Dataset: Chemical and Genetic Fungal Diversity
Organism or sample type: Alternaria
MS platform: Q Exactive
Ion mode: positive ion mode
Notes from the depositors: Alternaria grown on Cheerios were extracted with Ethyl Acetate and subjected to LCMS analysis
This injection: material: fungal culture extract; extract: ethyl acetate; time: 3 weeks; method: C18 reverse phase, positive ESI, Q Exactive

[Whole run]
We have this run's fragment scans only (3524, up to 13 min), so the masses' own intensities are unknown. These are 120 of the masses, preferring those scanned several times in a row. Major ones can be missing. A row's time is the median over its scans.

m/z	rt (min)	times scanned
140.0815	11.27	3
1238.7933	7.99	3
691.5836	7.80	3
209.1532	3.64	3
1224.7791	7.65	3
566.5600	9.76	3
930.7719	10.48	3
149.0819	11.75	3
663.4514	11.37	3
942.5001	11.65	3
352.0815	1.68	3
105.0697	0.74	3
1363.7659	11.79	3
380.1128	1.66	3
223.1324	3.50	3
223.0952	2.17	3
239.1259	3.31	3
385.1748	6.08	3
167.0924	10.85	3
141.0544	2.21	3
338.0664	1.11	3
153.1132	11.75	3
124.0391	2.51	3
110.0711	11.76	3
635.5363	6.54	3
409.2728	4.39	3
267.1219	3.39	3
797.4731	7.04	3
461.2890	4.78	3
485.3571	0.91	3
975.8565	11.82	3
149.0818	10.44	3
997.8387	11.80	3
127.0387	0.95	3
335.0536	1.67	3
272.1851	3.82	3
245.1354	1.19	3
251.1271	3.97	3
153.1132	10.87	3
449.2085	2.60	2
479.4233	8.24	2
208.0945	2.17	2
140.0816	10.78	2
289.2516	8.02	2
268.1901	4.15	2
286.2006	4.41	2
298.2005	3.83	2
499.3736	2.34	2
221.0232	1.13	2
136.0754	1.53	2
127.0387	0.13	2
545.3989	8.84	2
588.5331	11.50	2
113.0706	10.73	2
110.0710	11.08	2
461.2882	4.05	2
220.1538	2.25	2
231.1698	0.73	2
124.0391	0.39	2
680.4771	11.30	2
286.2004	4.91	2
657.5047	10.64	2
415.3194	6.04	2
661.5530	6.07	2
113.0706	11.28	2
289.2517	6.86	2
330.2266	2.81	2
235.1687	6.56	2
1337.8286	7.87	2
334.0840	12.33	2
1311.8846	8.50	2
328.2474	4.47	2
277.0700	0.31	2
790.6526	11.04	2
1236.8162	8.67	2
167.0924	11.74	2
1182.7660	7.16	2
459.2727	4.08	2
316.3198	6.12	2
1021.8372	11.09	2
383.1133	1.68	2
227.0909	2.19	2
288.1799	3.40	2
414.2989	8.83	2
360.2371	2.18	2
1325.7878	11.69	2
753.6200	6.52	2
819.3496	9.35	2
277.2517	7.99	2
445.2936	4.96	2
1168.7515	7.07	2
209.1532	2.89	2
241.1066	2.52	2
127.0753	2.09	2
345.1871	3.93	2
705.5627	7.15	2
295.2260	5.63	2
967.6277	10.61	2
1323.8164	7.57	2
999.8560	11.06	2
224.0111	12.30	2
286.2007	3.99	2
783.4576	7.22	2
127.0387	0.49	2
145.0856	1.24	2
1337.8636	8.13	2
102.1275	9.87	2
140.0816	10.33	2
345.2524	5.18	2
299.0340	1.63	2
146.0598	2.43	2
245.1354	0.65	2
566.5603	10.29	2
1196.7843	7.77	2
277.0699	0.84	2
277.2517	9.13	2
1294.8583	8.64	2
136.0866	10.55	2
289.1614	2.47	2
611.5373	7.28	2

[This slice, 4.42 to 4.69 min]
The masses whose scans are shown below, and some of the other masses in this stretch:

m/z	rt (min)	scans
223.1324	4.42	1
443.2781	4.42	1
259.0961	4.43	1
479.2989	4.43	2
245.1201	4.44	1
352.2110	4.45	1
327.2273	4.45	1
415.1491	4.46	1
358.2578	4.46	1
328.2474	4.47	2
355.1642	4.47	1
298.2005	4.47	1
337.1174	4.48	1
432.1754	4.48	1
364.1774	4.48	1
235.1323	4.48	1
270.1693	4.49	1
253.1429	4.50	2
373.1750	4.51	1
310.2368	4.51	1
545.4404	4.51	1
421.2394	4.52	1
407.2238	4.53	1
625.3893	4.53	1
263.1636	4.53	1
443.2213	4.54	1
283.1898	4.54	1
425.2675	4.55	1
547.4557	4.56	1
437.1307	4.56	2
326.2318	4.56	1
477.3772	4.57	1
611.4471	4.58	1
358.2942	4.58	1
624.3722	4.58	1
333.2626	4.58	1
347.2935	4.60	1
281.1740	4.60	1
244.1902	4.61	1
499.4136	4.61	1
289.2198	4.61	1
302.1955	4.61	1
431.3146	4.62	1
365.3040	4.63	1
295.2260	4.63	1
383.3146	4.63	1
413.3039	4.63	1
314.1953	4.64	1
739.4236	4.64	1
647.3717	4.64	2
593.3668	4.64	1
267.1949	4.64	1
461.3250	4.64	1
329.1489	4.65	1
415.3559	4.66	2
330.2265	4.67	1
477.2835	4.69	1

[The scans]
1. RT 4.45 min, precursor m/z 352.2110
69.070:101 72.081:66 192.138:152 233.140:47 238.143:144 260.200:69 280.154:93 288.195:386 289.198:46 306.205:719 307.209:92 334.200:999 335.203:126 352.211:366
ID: Ion C19H30NO5+, likely [M+H]+ of C19H29NO5; structure open.
Peaks:
69.070 C5H9+
72.081 C4H10N+
192.138 C12H18NO+
238.143 C13H20NO3+
260.200 C17H26NO+
280.154 C15H22NO4+
288.195 C18H26NO2+
306.205 C18H28NO3+
334.200 C19H28NO4+
352.211 C19H30NO5+ (precursor)

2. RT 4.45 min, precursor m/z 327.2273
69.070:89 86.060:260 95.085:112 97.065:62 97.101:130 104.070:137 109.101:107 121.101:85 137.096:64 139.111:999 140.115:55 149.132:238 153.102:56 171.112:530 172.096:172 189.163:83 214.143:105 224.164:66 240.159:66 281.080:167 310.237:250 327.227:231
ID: Fragments with one fitting formula: 172.096 C8H14NO3+, 171.112 C8H15N2O2+, 153.102 C8H13N2O+, 149.132 C11H17+, 139.111 C9H15O+, 137.096 C9H13O+, 109.101 C8H13+, 104.070 C4H10NO2+, 97.101 C7H13+, 97.065 C6H9O+, 95.085 C7H11+, 86.060 C4H8NO+, 69.070 C5H9+. Tentative formulas, best first: C17H31N2O4+ 0.27. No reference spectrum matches.

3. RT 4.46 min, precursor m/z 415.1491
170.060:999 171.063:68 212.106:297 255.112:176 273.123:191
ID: Ion C21H23N2O7+, likely [M+H]+ of C21H22N2O7; structure open.
Peaks:
170.060 C11H8NO+
212.106 C14H14NO+
255.112 C15H15N2O2+
273.123 C15H17N2O3+

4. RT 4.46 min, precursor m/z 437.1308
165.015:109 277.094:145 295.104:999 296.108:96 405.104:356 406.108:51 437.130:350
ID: Ion C21H22N2NaO7+, likely [M+Na]+ of C21H22N2O7; structure open.
Peaks:
165.015 C6H6NaO4+
277.094 C15H14N2NaO2+
295.104 C15H16N2NaO3+
405.104 C20H18N2NaO6+
437.130 C21H22N2NaO7+ (precursor)

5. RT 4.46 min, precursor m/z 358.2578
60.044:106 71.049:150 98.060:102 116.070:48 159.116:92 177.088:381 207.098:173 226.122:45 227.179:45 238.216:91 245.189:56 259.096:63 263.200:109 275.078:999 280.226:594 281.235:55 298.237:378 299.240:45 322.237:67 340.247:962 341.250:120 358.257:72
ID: Ion C19H36NO5+, likely [M+H]+ of C19H35NO5; structure open.
Peaks:
60.044 C2H6NO+
71.049 C4H7O+
98.060 C5H8NO+
116.070 C5H10NO2+
159.116 C12H15+
227.179 C17H23+
238.216 C15H28NO+
245.189 C17H25O+
263.200 C17H27O2+
280.226 C17H30NO2+
298.237 C17H32NO3+
322.237 C19H32NO3+
340.247 C19H34NO4+
358.257 C19H36NO5+ (precursor)

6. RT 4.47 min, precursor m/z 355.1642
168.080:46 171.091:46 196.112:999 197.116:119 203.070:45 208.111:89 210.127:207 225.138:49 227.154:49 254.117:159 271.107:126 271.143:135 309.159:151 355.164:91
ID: Ion C20H23N2O4+, likely [M+H]+ of C20H22N2O4; structure open.
Peaks:
168.080 C12H10N+
171.091 C11H11N2+
196.112 C14H14N+
203.070 C12H11O3+
208.111 C15H14N+
210.127 C15H16N+
225.138 C15H17N2+
227.154 C15H19N2+
254.117 C16H16NO2+
271.107 C15H15N2O3+
271.143 C16H19N2O2+
309.159 C19H21N2O2+
355.164 C20H23N2O4+ (precursor)

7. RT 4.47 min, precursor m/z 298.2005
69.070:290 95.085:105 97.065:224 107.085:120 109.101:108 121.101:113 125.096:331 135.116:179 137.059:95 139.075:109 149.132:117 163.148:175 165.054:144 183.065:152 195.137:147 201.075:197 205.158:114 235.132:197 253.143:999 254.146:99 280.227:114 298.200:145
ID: Composition C16H28NO4+; not identified further.
Peaks:
69.070 C5H9+
95.085 C7H11+
97.065 C6H9O+
107.085 C8H11+
109.101 C8H13+
125.096 C8H13O+
135.116 C10H15+
137.059 C8H9O2+
139.075 C8H11O2+
149.132 C11H17+
163.148 C12H19+
183.065 C9H11O4+
195.137 C12H19O2+
205.158 C14H21O+
235.132 C14H19O3+
253.143 C14H21O4+
298.200 C16H28NO4+ (precursor)

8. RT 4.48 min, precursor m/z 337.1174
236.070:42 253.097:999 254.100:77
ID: Ion formula probably C19H17N2O4+.
Ranked candidates for C19H16N2O4 [M+H]+:
Cyclopiamide D, CC(=O)CC(=O)N1C(=O)c2c(cc3cccc4c3c2C(=O)N4)C1(C)C, p=0.40
Aspergilline L, CC(=O)CC(=O)N1C(=O)c2c3c(cc4cccc1c24)C(C)(C)NC3=O, p=0.10
something else, p=0.50
Peaks:
236.070 C15H10NO2+
253.097 C15H13N2O2+

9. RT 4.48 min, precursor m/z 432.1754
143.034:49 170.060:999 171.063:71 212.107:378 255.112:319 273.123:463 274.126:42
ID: Appears at about the same time as scan 3, and together they fit one molecule, C21H22N2O7, as [M+H]+ there and [M+NH4]+ here. That would make the ion C21H26N3O7+.
Peaks:
143.034 C6H7O4+
170.060 C11H8NO+
212.107 C14H14NO+
255.112 C15H15N2O2+
273.123 C15H17N2O3+

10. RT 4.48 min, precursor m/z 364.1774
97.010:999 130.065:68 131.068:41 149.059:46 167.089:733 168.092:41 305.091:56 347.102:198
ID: Fragments with one fitting formula: 130.065 C9H8N+. Tentative formulas, best first: C16H30NO6S+ 0.43. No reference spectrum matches.

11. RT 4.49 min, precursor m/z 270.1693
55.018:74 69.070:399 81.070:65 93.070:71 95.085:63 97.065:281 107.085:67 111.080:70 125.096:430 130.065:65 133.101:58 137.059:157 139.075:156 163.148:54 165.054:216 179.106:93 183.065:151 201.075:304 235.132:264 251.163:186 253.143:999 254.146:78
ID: Ion C14H24NO4+, likely [M+NH4]+ of C14H20O4; structure open.
Peaks:
55.018 C3H3O+
69.070 C5H9+
81.070 C6H9+
93.070 C7H9+
95.085 C7H11+
97.065 C6H9O+
107.085 C8H11+
111.080 C7H11O+
125.096 C8H13O+
133.101 C10H13+
137.059 C8H9O2+
139.075 C8H11O2+
163.148 C12H19+
179.106 C11H15O2+
183.065 C9H11O4+
235.132 C14H19O3+
253.143 C14H21O4+

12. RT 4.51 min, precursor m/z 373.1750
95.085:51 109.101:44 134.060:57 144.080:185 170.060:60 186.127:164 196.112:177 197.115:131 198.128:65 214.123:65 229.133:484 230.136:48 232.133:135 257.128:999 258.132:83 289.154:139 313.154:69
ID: Ion formula probably C20H25N2O5+.
Peaks:
95.085 C7H11+
109.101 C8H13+
134.060 C8H8NO+
144.080 C10H10N+
170.060 C11H8NO+
186.127 C13H16N+
196.112 C14H14N+
198.128 C14H16N+
214.123 C14H16NO+
229.133 C14H17N2O+
232.133 C14H18NO2+
257.128 C15H17N2O2+
289.154 C16H21N2O3+
313.154 C18H21N2O3+

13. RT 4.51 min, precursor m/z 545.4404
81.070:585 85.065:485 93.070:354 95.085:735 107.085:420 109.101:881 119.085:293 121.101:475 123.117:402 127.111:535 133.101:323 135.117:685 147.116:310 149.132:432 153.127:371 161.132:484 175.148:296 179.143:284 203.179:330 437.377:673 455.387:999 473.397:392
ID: Tentative formulas, best first: C31H61O7+ 0.77; C32H57N4O3+ 0.17. If right, neutral C31H60O7, [M+H]+. If C31H61O7+: fragment formulas: 473.397 C31H53O3+, 455.387 C31H51O2+, 203.179 C15H23+, 179.143 C12H19O+, 175.148 C13H19+, 161.132 C12H17+, 153.127 C10H17O+, 149.132 C11H17+, 147.116 C11H15+, 135.117 C10H15+, 133.101 C10H13+, 127.111 C8H15O+, 119.085 C9H11+, 109.101 C8H13+, 107.085 C8H11+, 95.085 C7H11+, 93.070 C7H9+, 85.065 C5H9O+, 81.070 C6H9+. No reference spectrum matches.

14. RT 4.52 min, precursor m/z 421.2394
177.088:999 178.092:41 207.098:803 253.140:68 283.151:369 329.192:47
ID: [M+H]+ of C16H32N6O7, probably COCOCN(COC)c1nc(N(COC)COC)nc(N(COC)COC)n1.
Ranked candidates for C16H32N6O7 [M+H]+:
COCOCN(COC)c1nc(N(COC)COC)nc(N(COC)COC)n1, p=0.76
something else, p=0.24
Peaks:
177.088 C7H9N6+
207.098 C8H11N6O+
329.192 C13H25N6O4+

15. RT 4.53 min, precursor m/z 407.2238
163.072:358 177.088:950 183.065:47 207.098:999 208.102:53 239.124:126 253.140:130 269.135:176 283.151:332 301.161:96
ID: Ion C15H31N6O7+, likely [M+H]+ of C15H30N6O7; structure open.
Ranked candidates for C15H30N6O7 [M+H]+:
COCOCN(COC)c1nc(N(CO)COC)nc(N(COC)COC)n1, p=0.49
something else, p=0.51
Peaks:
163.072 C6H7N6+
177.088 C7H9N6+
183.065 C9H11O4+
207.098 C8H11N6O+
269.135 C9H21N2O7+
301.161 C11H21N6O4+

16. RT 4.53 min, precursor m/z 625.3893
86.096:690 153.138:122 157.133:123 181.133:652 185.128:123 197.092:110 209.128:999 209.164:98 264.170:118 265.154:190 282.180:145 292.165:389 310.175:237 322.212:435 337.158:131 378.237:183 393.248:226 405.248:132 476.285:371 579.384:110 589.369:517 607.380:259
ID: Ion C30H53N6O8+, likely [M+H]+ of C30H52N6O8; structure open.
Peaks:
86.096 C5H12N+
153.138 C9H17N2+
157.133 C8H17N2O+
181.133 C10H17N2O+
185.128 C9H17N2O2+
197.092 C9H13N2O3+
209.128 C11H17N2O2+
209.164 C12H21N2O+
264.170 C14H22N3O2+
265.154 C14H21N2O3+
282.180 C14H24N3O3+
292.165 C15H22N3O3+
310.175 C15H24N3O4+
322.212 C17H28N3O3+
337.158 C25H21O+
378.237 C20H32N3O4+
476.285 C24H38N5O5+
579.384 C29H51N6O6+
589.369 C30H49N6O6+
607.380 C30H51N6O7+

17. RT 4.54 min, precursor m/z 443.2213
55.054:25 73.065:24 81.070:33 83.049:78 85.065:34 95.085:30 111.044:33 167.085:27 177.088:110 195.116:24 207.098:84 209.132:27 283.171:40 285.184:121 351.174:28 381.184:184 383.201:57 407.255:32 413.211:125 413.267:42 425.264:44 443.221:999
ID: Elutes with scan 14, and the two masses fit one molecule, C16H32N6O7, as [M+H]+ there and [M+Na]+ here. That would make the ion C16H32N6NaO7+.
Ranked candidates for C16H32N6O7 [M+Na]+:
COCOCN(COC)c1nc(N(COC)COC)nc(N(COC)COC)n1, p=0.22
COCN(COC)c1nc(N(COC)COC)nc(N(COC)COCCO)n1 (in silico), p=0.10
something else, p=0.68
Peaks:
55.054 C4H7+
73.065 C4H9O+
81.070 C6H9+
83.049 C5H7O+
85.065 C5H9O+
95.085 C7H11+
111.044 C6H7O2+
283.171 C8H23N6O5+
351.174 C13H24N6NaO4+
381.184 C14H26N6NaO5+
383.201 C14H28N6NaO5+
413.211 C15H30N6NaO6+
443.221 C16H32N6NaO7+ (precursor)

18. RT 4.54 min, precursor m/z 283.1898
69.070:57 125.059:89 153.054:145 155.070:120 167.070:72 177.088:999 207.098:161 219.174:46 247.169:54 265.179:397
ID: Ion C16H27O4+, likely [M+H]+ of C16H26O4; structure open. Some main peaks are unassigned, so the spectrum may be mixed.

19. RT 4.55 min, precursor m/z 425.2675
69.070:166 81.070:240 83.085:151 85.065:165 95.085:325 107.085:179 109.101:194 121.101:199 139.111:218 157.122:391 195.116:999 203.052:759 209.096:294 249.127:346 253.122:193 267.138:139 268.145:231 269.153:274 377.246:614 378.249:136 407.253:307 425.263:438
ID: Ion formula probably C27H37O4+.
Peaks:
69.070 C5H9+
81.070 C6H9+
83.085 C6H11+
85.065 C5H9O+
95.085 C7H11+
107.085 C8H11+
109.101 C8H13+
139.111 C9H15O+
157.122 C9H17O2+
195.116 C15H15+
209.096 C15H13O+
249.127 C18H17O+
253.122 C17H17O2+
267.138 C18H19O2+
268.145 C18H20O2+•
269.153 C18H21O2+
377.246 C26H33O2+
425.263 C27H37O4+ (precursor)

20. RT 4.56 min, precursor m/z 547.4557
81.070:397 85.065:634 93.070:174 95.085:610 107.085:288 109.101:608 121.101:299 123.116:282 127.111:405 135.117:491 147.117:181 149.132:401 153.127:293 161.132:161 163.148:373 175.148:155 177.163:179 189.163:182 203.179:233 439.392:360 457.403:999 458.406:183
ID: Tentative formulas, best first: C31H63O7+ 0.81; C32H59N4O3+ 0.11. If right, neutral C31H62O7, [M+H]+. If C31H63O7+: assigned product ions: 457.403 C31H53O2+, 203.179 C15H23+, 189.163 C14H21+, 177.163 C13H21+, 175.148 C13H19+, 163.148 C12H19+, 161.132 C12H17+, 153.127 C10H17O+, 149.132 C11H17+, 147.117 C11H15+, 135.117 C10H15+, 127.111 C8H15O+, 109.101 C8H13+, 107.085 C8H11+, 95.085 C7H11+, 93.070 C7H9+, 85.065 C5H9O+, 81.070 C6H9+. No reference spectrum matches.

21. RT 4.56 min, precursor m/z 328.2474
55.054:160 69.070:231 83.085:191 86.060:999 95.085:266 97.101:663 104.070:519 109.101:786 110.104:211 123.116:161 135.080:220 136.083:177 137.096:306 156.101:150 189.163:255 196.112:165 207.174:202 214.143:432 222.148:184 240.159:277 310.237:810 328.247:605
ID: Ion C18H34NO4+, likely [M+H]+ of C18H33NO4; structure open.
Peaks:
55.054 C4H7+
69.070 C5H9+
83.085 C6H11+
86.060 C4H8NO+
95.085 C7H11+
97.101 C7H13+
104.070 C4H10NO2+
109.101 C8H13+
135.080 C9H11O+
137.096 C9H13O+
156.101 C8H14NO2+
207.174 C14H23O+
214.143 C11H20NO3+
240.159 C13H22NO3+
310.237 C18H32NO3+
328.247 C18H34NO4+ (precursor)

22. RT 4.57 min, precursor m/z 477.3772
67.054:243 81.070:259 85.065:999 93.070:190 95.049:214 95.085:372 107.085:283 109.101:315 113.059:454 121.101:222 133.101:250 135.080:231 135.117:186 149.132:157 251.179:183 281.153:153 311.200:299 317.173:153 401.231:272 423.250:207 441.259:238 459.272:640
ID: Fragments with one fitting formula: 149.132 C11H17+, 135.117 C10H15+, 135.080 C9H11O+, 133.101 C10H13+, 113.059 C6H9O2+, 109.101 C8H13+, 107.085 C8H11+, 95.085 C7H11+, 95.049 C6H7O+, 93.070 C7H9+, 85.065 C5H9O+, 81.070 C6H9+, 67.054 C5H7+. No formula scored well. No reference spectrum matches.

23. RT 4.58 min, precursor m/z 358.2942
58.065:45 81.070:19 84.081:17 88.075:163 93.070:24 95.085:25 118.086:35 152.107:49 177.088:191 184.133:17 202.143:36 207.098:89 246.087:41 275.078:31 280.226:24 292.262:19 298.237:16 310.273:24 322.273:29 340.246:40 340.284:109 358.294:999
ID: Ion formula probably C20H40NO4+.
Peaks:
58.065 C3H8N+
81.070 C6H9+
84.081 C5H10N+
88.075 C4H10NO+
93.070 C7H9+
95.085 C7H11+
118.086 C5H12NO2+
152.107 C9H14NO+
184.133 C10H18NO2+
202.143 C10H20NO3+
280.226 C17H30NO2+
292.262 C19H34NO+
298.237 C17H32NO3+
310.273 C19H36NO2+
322.273 C20H36NO2+
340.284 C20H38NO3+
358.294 C20H40NO4+ (precursor)

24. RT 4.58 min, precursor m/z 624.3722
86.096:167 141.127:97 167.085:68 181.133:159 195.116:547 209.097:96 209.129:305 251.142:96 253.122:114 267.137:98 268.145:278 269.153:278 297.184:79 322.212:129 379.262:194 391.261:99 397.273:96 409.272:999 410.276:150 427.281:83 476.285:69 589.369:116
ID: Ion formula probably C33H54NO10+.

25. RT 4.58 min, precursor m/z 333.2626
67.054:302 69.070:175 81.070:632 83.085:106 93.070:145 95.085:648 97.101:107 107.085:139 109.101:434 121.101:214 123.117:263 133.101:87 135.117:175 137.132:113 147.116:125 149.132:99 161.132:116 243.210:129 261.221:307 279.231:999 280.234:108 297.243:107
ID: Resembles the [M+H]+ spectrum of 13,14-dihydro Prostaglandin F1-alpha (CCCCCC(O)CCC1C(O)CC(O)C1CCCCCCC(=O)O, m/z 359.2792); the precursor differs by -C2H2. So [M+H]+ of C18H36O5. Likely change: C2H2 fewer. The scaffold is a hypothesis.
Peaks:
67.054 C5H7+
69.070 C5H9+
81.070 C6H9+
83.085 C6H11+
93.070 C7H9+
95.085 C7H11+
97.101 C7H13+
107.085 C8H11+
109.101 C8H13+
133.101 C10H13+
135.117 C10H15+
137.132 C10H17+
147.116 C11H15+
149.132 C11H17+
161.132 C12H17+
243.210 C18H27+
261.221 C18H29O+
279.231 C18H31O2+
297.243 C18H33O3+

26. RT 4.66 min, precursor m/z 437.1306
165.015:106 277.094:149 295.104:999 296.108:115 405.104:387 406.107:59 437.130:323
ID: Ion C21H22N2NaO7+, likely [M+Na]+ of C21H22N2O7; structure open.
Peaks:
165.015 C6H6NaO4+
277.094 C15H14N2NaO2+
295.104 C15H16N2NaO3+
405.104 C20H18N2NaO6+
437.130 C21H22N2NaO7+ (precursor)

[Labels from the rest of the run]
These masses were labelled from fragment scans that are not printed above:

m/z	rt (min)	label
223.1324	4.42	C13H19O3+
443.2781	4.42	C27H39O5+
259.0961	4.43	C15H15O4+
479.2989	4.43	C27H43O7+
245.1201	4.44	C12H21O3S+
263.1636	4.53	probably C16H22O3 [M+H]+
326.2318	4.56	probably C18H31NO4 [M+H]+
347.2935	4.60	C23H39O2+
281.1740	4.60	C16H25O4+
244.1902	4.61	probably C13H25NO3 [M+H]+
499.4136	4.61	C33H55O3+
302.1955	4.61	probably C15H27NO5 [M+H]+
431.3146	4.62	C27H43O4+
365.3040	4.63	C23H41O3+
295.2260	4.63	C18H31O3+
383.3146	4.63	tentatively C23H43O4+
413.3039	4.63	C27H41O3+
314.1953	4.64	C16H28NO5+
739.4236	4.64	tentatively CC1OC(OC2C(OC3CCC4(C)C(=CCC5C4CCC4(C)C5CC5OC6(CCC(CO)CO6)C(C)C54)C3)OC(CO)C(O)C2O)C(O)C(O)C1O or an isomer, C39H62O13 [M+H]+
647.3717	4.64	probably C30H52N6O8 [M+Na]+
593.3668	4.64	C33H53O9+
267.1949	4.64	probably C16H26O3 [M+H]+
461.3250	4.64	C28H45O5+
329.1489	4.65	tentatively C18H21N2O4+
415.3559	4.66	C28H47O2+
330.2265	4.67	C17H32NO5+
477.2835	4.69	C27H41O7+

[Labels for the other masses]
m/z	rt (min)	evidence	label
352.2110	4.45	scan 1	probably C19H29NO5 [M+H]+
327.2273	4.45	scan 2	unknown
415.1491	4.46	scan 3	probably C21H22N2O7 [M+H]+
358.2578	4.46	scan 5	probably C19H35NO5 [M+H]+
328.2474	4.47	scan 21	probably C18H33NO4 [M+H]+
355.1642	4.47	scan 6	probably C20H22N2O4 [M+H]+
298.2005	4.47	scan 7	C16H28NO4+
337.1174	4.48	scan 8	tentatively C19H17N2O4+
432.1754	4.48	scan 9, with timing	probably [M+NH4]+ of the molecule that gives 415.1491 (C21H22N2O7)
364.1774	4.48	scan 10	unknown
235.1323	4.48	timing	probably [M+H-H2O]+ of the molecule that gives 270.1693 (C14H20O4)
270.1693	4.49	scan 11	probably C14H20O4 [M+NH4]+
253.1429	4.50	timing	probably [M+H]+ of the molecule that gives 270.1693 (C14H20O4)
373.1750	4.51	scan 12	tentatively C20H25N2O5+
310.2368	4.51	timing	probably [M+H-H2O]+ of the molecule that gives 328.2474 (C18H33NO4)
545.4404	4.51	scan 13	unknown
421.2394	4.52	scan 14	likely COCOCN(COC)c1nc(N(COC)COC)nc(N(COC)COC)n1, C16H32N6O7 [M+H]+, usually a lab contaminant
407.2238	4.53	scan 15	probably C15H30N6O7 [M+H]+
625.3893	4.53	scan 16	probably C30H52N6O8 [M+H]+
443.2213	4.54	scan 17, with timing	probably [M+Na]+ of the molecule that gives 421.2394 (likely COCOCN(COC)c1nc(N(COC)COC)nc(N(COC)COC)n1), usually a lab contaminant
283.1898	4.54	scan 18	probably C16H26O4 [M+H]+ (the spectrum may be mixed)
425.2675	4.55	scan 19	tentatively C27H37O4+
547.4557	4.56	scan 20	unknown
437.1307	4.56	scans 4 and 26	probably C21H22N2O7 [M+Na]+
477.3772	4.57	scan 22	unknown
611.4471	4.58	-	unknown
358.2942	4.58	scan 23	tentatively C20H40NO4+
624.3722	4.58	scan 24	tentatively C33H54NO10+
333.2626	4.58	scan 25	probably C18H36O5 [M+H]+
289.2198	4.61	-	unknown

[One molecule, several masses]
- At 4.46 min, 2 masses probably come from one molecule, C21H22N2O7: 415.1491 [M+H]+ and 432.1754 [M+NH4]+.
- At 4.47 min, 2 masses probably come from one molecule, C18H33NO4: 328.2474 [M+H]+ and 310.2368 [M+H-H2O]+.
- At 4.49 min, 3 masses probably come from one molecule, C14H20O4: 270.1693 [M+NH4]+, 253.1429 [M+H]+ and 235.1323 [M+H-H2O]+.
- At 4.52 min, 2 masses probably come from one molecule, likely COCOCN(COC)c1nc(N(COC)COC)nc(N(COC)COC)n1 (C16H32N6O7), usually a lab contaminant: 421.2394 [M+H]+ and 443.2213 [M+Na]+.